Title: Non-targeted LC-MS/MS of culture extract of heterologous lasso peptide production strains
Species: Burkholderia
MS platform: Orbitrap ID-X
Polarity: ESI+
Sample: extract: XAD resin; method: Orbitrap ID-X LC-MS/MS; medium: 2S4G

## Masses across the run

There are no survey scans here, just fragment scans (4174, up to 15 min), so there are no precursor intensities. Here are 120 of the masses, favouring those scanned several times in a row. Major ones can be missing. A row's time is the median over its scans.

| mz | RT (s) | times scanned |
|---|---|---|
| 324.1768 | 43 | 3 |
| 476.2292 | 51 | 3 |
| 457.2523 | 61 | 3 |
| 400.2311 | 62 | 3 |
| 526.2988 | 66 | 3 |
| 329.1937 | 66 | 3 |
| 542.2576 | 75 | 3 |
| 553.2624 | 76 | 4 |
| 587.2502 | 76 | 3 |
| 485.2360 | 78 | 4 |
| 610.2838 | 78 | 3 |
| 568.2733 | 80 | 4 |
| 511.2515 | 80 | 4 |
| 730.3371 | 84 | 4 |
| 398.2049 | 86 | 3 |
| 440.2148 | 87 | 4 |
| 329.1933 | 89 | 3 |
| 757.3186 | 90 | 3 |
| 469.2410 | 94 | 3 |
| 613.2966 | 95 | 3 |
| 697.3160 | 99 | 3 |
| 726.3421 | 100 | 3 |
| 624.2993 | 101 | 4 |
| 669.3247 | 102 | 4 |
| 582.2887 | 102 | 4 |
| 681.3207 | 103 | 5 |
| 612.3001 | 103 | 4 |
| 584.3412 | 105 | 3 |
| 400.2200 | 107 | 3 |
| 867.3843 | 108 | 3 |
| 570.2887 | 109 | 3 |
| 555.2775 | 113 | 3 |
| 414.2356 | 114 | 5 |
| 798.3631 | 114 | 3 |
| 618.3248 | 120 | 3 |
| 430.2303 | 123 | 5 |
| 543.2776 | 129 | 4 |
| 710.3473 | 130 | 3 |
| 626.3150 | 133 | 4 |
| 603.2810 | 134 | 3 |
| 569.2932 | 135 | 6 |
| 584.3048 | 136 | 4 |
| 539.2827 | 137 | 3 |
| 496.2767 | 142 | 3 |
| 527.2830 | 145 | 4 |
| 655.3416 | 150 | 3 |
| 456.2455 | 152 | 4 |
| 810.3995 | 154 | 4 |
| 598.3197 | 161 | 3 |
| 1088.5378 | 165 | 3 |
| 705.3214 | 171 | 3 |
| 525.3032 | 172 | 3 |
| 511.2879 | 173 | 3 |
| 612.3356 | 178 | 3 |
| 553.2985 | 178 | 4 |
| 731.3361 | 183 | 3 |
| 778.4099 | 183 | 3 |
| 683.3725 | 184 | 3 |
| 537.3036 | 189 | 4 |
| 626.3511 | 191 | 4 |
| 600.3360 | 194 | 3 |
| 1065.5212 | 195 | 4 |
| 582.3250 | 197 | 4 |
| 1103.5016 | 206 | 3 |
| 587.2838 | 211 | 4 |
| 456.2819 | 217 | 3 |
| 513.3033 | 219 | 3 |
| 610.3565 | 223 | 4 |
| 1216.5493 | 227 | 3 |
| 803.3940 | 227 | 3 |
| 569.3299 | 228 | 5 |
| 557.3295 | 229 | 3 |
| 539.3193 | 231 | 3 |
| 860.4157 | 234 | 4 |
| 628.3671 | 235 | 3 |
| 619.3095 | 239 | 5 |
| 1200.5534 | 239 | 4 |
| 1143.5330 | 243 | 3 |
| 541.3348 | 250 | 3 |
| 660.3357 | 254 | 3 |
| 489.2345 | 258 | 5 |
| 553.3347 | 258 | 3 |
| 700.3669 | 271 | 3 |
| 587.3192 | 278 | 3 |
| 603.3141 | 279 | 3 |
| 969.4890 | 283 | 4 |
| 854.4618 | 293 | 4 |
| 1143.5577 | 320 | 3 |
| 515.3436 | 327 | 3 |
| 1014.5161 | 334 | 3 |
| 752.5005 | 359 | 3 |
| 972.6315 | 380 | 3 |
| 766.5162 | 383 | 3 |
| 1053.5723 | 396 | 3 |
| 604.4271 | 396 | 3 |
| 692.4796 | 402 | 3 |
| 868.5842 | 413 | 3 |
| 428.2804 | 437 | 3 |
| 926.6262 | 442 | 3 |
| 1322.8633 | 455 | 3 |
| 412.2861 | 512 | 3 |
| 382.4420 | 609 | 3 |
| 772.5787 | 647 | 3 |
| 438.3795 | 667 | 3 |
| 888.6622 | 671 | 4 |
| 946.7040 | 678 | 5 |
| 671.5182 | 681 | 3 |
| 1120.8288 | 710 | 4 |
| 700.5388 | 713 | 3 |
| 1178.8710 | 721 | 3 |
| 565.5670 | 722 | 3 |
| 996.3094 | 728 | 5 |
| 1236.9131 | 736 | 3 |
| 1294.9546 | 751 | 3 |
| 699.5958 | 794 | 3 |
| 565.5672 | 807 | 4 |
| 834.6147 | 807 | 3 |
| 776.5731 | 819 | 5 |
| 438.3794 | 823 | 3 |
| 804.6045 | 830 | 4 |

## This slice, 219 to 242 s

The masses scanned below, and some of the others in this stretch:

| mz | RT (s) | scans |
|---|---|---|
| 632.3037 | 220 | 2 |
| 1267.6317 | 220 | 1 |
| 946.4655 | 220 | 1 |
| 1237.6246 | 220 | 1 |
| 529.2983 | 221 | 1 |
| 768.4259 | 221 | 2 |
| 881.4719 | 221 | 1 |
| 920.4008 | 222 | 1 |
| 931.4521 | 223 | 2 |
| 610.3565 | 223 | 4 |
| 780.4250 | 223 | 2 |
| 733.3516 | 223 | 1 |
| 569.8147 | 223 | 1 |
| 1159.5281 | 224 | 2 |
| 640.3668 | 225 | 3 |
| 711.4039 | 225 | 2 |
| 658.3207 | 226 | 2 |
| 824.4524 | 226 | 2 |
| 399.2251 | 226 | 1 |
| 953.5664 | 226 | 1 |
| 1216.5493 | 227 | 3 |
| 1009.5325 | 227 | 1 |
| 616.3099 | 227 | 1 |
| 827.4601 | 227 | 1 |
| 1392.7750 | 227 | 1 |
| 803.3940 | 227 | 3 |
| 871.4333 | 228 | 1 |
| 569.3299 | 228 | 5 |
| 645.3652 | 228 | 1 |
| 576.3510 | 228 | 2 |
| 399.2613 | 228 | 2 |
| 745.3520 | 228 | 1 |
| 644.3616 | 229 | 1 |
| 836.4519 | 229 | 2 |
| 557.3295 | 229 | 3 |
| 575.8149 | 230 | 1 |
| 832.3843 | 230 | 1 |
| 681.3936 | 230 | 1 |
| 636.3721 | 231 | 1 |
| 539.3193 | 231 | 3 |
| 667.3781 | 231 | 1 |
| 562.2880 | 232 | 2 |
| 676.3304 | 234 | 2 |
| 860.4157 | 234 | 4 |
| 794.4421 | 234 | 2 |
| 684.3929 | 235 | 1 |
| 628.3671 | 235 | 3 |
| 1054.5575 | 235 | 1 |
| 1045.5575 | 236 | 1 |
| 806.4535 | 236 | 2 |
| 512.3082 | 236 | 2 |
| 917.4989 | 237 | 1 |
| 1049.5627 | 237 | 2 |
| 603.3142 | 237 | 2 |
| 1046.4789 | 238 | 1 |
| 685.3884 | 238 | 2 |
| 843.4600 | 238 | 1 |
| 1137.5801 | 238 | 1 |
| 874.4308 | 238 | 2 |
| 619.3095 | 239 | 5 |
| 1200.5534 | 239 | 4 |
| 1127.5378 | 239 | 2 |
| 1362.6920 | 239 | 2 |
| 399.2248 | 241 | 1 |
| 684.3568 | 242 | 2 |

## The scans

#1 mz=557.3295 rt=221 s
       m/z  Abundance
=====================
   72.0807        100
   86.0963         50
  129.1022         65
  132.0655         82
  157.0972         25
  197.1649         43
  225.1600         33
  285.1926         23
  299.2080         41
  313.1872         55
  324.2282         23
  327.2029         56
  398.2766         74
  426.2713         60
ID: Likely formula C25H44N6O8 ([M+H]+, ion C25H45N6O8+). Estimated probability 0.81.
Peaks:
  72.0807 = C4H10N+
  86.0963 = C5H12N+
  129.1022 = C6H13N2O+
  132.0655 = C5H10NO3+
  157.0972 = C7H13N2O2+
  197.1649 = C11H21N2O+
  225.1600 = C12H21N2O2+
  285.1926 = C13H25N4O3+
  299.2080 = C14H27N4O3+
  324.2282 = C17H30N3O3+
  426.2713 = C20H36N5O5+

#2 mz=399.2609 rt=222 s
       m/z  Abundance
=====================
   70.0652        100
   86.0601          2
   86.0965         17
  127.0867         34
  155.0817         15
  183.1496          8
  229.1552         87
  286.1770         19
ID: [M+H]+ of C19H34N4O5; a weak lead is CCC(C)C(NC(=O)C1CCCN1C(=O)C(NC(=O)C(C)N)C(C)C)C(=O)O or something close to it. Estimated probability 0.52.
Peaks:
  70.0652 = C4H8N+
  86.0965 = C5H12N+
  183.1496 = C10H19N2O+
  229.1552 = C11H21N2O3+
  286.1770 = C13H24N3O4+
Structure candidates for C19H34N4O5 [M+H]+, most likely first:
  CCC(C)C(NC(=O)C1CCCN1C(=O)C(NC(=O)C(C)N)C(C)C)C(=O)O (0.36)
  CC(C)CC(NC(=O)C1CCCN1C(=O)C(NC(=O)C(C)N)C(C)C)C(=O)O (in silico) (0.03)
  something else (0.61)

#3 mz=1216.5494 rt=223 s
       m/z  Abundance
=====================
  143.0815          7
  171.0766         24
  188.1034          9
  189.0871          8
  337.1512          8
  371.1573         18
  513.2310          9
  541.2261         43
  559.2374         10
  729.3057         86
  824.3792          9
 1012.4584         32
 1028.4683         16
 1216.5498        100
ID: Low-mass fragments fit 171.0766 C7H11N2O3+, 143.0815 C6H11N2O2+.

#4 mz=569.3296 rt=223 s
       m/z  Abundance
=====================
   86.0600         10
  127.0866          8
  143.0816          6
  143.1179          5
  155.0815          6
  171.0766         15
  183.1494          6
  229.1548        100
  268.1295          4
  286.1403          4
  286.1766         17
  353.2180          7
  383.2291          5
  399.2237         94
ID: Likely formula C26H44N6O8 ([M+H]+, ion C26H45N6O8+). Estimated probability 0.96.
Peaks:
  86.0600 = C4H8NO+
  143.0816 = C6H11N2O2+
  143.1179 = C7H15N2O+
  171.0766 = C7H11N2O3+
  183.1494 = C10H19N2O+
  229.1548 = C11H21N2O3+
  286.1403 = C12H20N3O5+
  286.1766 = C13H24N3O4+
  383.2291 = C18H31N4O5+
  399.2237 = C18H31N4O6+

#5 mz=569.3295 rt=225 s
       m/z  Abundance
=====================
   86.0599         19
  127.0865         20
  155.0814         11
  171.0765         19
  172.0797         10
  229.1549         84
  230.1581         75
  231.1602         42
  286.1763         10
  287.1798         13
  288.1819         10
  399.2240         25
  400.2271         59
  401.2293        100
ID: Likely formula C26H44N6O8 ([M+H]+, ion C26H45N6O8+). This scan alone may not settle the call. Estimated probability 0.88.
Peaks:
  86.0599 = C4H8NO+
  171.0765 = C7H11N2O3+
  229.1549 = C11H21N2O3+
  286.1763 = C13H24N3O4+
  287.1798 = C22H23+
  399.2240 = C18H31N4O6+
  401.2293 = C19H33N2O7+

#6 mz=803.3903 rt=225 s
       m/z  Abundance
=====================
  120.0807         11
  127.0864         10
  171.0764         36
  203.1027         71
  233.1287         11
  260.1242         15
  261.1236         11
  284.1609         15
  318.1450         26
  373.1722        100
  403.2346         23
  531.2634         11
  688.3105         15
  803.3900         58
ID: Low-mass fragments fit 171.0764 C7H11N2O3+, 120.0807 C8H10N+.

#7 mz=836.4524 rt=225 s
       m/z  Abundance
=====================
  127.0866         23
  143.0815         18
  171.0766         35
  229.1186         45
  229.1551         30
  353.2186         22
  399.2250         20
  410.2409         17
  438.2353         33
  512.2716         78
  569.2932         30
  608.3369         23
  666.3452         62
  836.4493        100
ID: Low-mass fragments fit 171.0766 C7H11N2O3+, 143.0815 C6H11N2O2+.

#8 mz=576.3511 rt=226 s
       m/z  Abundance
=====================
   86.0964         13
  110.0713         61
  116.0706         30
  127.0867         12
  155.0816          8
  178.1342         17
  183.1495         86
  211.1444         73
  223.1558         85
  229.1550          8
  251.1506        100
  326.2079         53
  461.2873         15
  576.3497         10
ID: Likely formula C28H45N7O6 ([M+H]+, ion C28H46N7O6+). Estimated probability 0.98. Likely class: Polypeptides.
Peaks:
  86.0964 = C5H12N+
  110.0713 = C5H8N3+
  116.0706 = C5H10NO2+
  178.1342 = C10H16N3+
  183.1495 = C10H19N2O+
  211.1444 = C11H19N2O2+
  223.1558 = C11H19N4O+
  229.1550 = C11H21N2O3+
  251.1506 = C12H19N4O2+
  461.2873 = C23H37N6O4+
  576.3497 = C28H46N7O6+ precursor

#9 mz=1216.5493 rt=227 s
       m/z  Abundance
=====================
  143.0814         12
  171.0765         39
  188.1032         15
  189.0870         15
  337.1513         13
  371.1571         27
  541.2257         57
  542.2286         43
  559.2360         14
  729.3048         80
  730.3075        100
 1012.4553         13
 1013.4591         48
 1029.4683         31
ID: Low-mass fragments fit 171.0765 C7H11N2O3+, 143.0814 C6H11N2O2+.

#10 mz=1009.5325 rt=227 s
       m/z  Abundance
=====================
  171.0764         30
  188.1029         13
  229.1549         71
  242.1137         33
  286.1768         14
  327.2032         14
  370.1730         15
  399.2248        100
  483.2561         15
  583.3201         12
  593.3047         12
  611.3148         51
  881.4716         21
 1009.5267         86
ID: Low-mass fragments fit 171.0764 C7H11N2O3+.

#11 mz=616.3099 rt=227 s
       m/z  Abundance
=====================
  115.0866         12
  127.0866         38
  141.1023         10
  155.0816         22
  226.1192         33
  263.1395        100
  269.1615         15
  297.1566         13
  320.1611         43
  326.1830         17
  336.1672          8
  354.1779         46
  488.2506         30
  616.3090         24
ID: Likely formula C29H41N7O8 ([M+H]+, ion C29H42N7O8+). Estimated probability 1.00. Likely class: Polypeptides.
Peaks:
  115.0866 = C5H11N2O+
  141.1023 = C7H13N2O+
  226.1192 = C10H16N3O3+
  263.1395 = C14H19N2O3+
  269.1615 = C12H21N4O3+
  297.1566 = C13H21N4O4+
  326.1830 = C14H24N5O4+
  336.1672 = C15H22N5O4+
  354.1779 = C15H24N5O5+
  488.2506 = C24H34N5O6+
  616.3090 = C29H42N7O8+ precursor
Structure candidates for C29H41N7O8 [M+H]+, most likely first:
  CC(N)C(=O)NCC(=O)N1CCCC1C(=O)NC(C)C(=O)NCC(=O)N1CCCC1C(=O)NC(Cc1ccccc1)C(=O)O (in silico) (0.11)
  something else (0.89)

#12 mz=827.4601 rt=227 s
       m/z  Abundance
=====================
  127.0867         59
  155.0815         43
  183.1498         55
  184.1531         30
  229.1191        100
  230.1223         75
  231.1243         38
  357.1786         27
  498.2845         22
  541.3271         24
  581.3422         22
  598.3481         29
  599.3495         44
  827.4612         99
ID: No annotation.

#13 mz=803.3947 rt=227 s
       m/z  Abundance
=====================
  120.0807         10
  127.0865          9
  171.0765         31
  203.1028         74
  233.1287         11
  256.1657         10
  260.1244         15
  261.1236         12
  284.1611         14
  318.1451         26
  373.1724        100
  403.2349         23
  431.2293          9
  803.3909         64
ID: Low-mass fragments fit 171.0765 C7H11N2O3+, 120.0807 C8H10N+.

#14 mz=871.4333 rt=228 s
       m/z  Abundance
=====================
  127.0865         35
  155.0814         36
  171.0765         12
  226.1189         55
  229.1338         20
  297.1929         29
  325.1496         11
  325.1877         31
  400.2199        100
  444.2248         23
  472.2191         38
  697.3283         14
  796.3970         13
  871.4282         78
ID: Low-mass fragments fit 171.0765 C7H11N2O3+.

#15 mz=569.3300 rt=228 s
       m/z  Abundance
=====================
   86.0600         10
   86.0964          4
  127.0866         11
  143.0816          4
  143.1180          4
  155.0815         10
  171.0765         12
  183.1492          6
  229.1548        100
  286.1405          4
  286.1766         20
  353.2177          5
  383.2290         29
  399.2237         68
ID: Likely formula C26H44N6O8 ([M+H]+, ion C26H45N6O8+). Estimated probability 0.96.
Peaks:
  86.0600 = C4H8NO+
  86.0964 = C5H12N+
  143.0816 = C6H11N2O2+
  143.1180 = C7H15N2O+
  171.0765 = C7H11N2O3+
  183.1492 = C10H19N2O+
  229.1548 = C11H21N2O3+
  286.1405 = C12H20N3O5+
  286.1766 = C13H24N3O4+
  383.2290 = C18H31N4O5+
  399.2237 = C18H31N4O6+

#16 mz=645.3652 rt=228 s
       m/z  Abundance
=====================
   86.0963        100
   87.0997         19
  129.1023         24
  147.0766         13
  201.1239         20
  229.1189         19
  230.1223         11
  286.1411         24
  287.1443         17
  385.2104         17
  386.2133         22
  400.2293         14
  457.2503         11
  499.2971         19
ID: Likely formula C28H49N7O10 ([M+H]+, ion C28H50N7O10+). What was isolated is the M+1 isotope of that ion. Estimated probability 0.80.

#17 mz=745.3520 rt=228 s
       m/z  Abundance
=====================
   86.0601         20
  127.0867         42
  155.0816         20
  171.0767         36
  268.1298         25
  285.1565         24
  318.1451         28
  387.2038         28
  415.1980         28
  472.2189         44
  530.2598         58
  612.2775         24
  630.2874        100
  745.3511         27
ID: Low-mass fragments fit 171.0767 C7H11N2O3+, 86.0601 C4H8NO+.

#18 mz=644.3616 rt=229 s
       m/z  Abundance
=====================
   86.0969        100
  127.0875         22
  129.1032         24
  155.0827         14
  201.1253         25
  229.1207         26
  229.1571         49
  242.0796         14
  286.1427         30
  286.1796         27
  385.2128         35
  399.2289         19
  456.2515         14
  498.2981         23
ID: Likely formula C28H49N7O10 ([M+H]+, ion C28H50N7O10+). Estimated probability 0.87.
Peaks:
  86.0969 = C5H12N+
  129.1032 = C6H13N2O+
  201.1253 = C12H15N3+•
  229.1571 = C14H19N3+•
  286.1796 = C18H24NO2+

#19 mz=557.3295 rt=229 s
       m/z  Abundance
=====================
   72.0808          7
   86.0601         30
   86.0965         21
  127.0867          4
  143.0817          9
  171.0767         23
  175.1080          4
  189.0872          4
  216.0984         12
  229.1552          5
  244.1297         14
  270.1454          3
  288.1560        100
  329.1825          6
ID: Likely formula C25H44N6O8 ([M+H]+, ion C25H45N6O8+). Estimated probability 0.77.
Peaks:
  72.0808 = C4H10N+
  86.0601 = C4H8NO+
  86.0965 = C5H12N+
  143.0817 = C6H11N2O2+
  171.0767 = C7H11N2O3+
  175.1080 = C7H15N2O3+
  189.0872 = C7H13N2O4+
  216.0984 = C8H14N3O4+
  229.1552 = C11H21N2O3+
  244.1297 = C10H18N3O4+
  288.1560 = C12H22N3O5+
  329.1825 = C14H25N4O5+

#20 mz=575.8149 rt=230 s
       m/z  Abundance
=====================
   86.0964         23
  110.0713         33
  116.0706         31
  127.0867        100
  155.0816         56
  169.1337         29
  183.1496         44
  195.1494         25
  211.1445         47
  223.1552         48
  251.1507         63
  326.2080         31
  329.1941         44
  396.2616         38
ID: Low-mass fragments fit 169.1337 C9H17N2O+, 116.0706 C5H10NO2+, 110.0713 C5H8N3+, 86.0964 C5H12N+.

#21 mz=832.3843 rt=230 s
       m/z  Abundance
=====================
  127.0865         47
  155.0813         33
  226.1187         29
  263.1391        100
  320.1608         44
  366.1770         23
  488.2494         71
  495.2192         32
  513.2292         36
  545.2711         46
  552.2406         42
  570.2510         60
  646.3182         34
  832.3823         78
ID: Unknown.

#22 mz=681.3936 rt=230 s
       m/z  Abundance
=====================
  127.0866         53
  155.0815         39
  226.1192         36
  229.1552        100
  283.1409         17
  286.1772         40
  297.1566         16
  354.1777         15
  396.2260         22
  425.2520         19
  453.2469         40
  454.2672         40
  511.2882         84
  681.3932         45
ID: Ion formula probably C31H53N8O9+. This ion alone may not settle the call. Estimated probability 0.58.
Peaks:
  226.1192 = C10H16N3O3+
  229.1552 = C11H21N2O3+
  354.1777 = C15H24N5O5+
  454.2672 = C21H36N5O6+
  511.2882 = C23H39N6O7+
  681.3932 = C31H53N8O9+ precursor

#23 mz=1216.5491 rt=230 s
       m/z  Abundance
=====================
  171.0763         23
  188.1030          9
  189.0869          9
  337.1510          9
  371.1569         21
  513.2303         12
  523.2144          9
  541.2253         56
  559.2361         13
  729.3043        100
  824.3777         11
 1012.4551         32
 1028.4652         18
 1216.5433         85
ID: Low-mass fragments fit 171.0763 C7H11N2O3+.

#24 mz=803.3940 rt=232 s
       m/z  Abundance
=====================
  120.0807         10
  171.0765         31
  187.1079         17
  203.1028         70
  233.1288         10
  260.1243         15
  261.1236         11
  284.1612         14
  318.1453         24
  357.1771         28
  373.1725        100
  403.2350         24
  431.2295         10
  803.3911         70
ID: Low-mass fragments fit 171.0765 C7H11N2O3+, 120.0807 C8H10N+.

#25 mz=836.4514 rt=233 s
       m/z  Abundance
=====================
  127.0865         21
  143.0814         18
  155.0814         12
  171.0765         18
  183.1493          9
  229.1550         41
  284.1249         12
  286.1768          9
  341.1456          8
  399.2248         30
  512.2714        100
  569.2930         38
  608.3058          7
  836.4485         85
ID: Low-mass fragments fit 171.0765 C7H11N2O3+, 143.0814 C6H11N2O2+.

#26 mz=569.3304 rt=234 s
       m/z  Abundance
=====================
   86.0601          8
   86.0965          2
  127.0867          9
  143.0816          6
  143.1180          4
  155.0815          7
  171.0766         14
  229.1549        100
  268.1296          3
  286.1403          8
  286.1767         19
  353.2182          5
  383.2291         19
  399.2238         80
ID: Likely formula C26H44N6O8 ([M+H]+, ion C26H45N6O8+). Estimated probability 0.96.
Peaks:
  86.0601 = C4H8NO+
  143.0816 = C6H11N2O2+
  143.1180 = C7H15N2O+
  171.0766 = C7H11N2O3+
  229.1549 = C11H21N2O3+
  286.1403 = C12H20N3O5+
  286.1767 = C13H24N3O4+
  383.2291 = C18H31N4O5+
  399.2238 = C18H31N4O6+

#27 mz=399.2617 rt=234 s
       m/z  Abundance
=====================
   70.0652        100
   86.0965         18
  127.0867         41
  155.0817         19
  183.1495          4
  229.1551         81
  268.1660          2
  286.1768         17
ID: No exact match. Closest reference: diprotin A, CCC(C)C(N)C(=O)N1CCCC1C(=O)NC(C(=O)O)C(C)CC ([M+H]+ 342.2387), shifted by +57.0215 (+C2H3NO). Ion C19H35N4O5+, neutral C19H34N4O5. The link is tentative.
Peaks:
  70.0652 = C4H8N+
  86.0965 = C5H12N+
  183.1495 = C10H19N2O+
  229.1551 = C11H21N2O3+
  268.1660 = C13H22N3O3+
  286.1768 = C13H24N3O4+

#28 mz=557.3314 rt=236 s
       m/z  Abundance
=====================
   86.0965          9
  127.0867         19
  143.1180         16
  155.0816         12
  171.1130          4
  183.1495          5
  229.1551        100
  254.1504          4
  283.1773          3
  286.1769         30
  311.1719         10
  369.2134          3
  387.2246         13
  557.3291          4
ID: Likely formula C25H44N6O8 ([M+H]+, ion C25H45N6O8+). Estimated probability 1.00.
Peaks:
  86.0965 = C5H12N+
  143.1180 = C7H15N2O+
  171.1130 = C8H15N2O2+
  183.1495 = C10H19N2O+
  229.1551 = C11H21N2O3+
  286.1769 = C13H24N3O4+
  311.1719 = C14H23N4O4+
  387.2246 = C17H31N4O6+
  557.3291 = C25H45N6O8+ precursor

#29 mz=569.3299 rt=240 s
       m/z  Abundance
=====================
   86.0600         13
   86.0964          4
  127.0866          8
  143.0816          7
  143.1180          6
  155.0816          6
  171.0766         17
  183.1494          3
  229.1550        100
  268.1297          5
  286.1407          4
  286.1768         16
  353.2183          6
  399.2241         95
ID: Likely formula C26H44N6O8 ([M+H]+, ion C26H45N6O8+). Estimated probability 0.96.
Peaks:
  86.0600 = C4H8NO+
  86.0964 = C5H12N+
  143.0816 = C6H11N2O2+
  143.1180 = C7H15N2O+
  171.0766 = C7H11N2O3+
  229.1550 = C11H21N2O3+
  268.1297 = C12H18N3O4+
  286.1768 = C13H24N3O4+
  399.2241 = C18H31N4O6+

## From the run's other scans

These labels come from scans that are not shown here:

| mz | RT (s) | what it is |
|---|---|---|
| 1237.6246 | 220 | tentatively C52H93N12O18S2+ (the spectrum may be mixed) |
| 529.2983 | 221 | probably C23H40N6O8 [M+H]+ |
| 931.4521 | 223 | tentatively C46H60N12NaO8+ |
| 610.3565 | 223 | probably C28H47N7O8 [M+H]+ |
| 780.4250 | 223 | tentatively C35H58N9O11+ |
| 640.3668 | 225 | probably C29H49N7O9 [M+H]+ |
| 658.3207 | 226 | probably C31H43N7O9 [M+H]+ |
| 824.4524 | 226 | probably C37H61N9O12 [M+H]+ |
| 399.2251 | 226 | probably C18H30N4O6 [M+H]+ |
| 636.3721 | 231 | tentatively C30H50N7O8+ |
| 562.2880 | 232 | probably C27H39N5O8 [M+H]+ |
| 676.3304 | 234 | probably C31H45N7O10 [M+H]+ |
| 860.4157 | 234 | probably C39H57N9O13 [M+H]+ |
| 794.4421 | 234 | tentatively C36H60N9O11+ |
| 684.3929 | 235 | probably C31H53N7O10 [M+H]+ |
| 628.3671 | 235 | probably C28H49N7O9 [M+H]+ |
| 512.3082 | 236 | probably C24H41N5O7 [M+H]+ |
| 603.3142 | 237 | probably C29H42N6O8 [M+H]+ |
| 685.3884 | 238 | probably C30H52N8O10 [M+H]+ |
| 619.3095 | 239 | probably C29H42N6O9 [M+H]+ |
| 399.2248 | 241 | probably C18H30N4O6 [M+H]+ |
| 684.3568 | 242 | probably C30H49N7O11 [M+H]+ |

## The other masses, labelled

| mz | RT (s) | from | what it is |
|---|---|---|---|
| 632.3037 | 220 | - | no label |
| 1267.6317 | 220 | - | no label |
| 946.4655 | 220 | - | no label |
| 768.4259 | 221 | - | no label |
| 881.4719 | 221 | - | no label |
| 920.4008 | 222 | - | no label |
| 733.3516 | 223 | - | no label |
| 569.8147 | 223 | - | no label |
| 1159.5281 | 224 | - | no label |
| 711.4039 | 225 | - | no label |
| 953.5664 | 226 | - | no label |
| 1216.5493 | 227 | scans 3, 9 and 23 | no label |
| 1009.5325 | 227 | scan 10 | no label |
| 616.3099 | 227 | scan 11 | probably C29H41N7O8 [M+H]+ |
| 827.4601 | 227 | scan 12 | no label |
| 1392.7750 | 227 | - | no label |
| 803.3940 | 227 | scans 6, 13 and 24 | no label |
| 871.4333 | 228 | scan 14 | no label |
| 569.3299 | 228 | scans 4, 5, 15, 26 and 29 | probably C26H44N6O8 [M+H]+ |
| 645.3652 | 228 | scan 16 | perhaps an isotope peak of C28H50N7O10+ |
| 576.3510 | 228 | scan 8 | probably C28H45N7O6 [M+H]+ |
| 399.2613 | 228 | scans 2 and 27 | tentatively CCC(C)C(NC(=O)C1CCCN1C(=O)C(NC(=O)C(C)N)C(C)C)C(=O)O or an isomer, C19H34N4O5 [M+H]+ |
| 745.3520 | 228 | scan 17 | no label |
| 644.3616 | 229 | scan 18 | probably C28H49N7O10 [M+H]+ |
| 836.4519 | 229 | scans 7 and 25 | no label |
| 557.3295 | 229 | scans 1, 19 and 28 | probably C25H44N6O8 [M+H]+ |
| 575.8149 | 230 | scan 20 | no label |
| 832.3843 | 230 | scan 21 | no label |
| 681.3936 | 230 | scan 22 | tentatively C31H53N8O9+ |
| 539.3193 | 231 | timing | probably [M+H-H2O]+ of the molecule that gives 557.3295 (C25H44N6O8) |
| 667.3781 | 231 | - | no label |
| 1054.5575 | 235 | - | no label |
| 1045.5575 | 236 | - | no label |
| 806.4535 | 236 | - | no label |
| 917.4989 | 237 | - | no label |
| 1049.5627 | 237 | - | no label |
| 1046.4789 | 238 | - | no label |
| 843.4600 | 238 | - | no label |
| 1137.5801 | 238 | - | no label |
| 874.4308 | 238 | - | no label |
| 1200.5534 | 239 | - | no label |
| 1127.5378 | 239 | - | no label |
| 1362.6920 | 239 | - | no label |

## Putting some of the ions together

- At 229 s, 2 masses probably come from one molecule, C25H44N6O8: 557.3295 [M+H]+ and 539.3193 [M+H-H2O]+.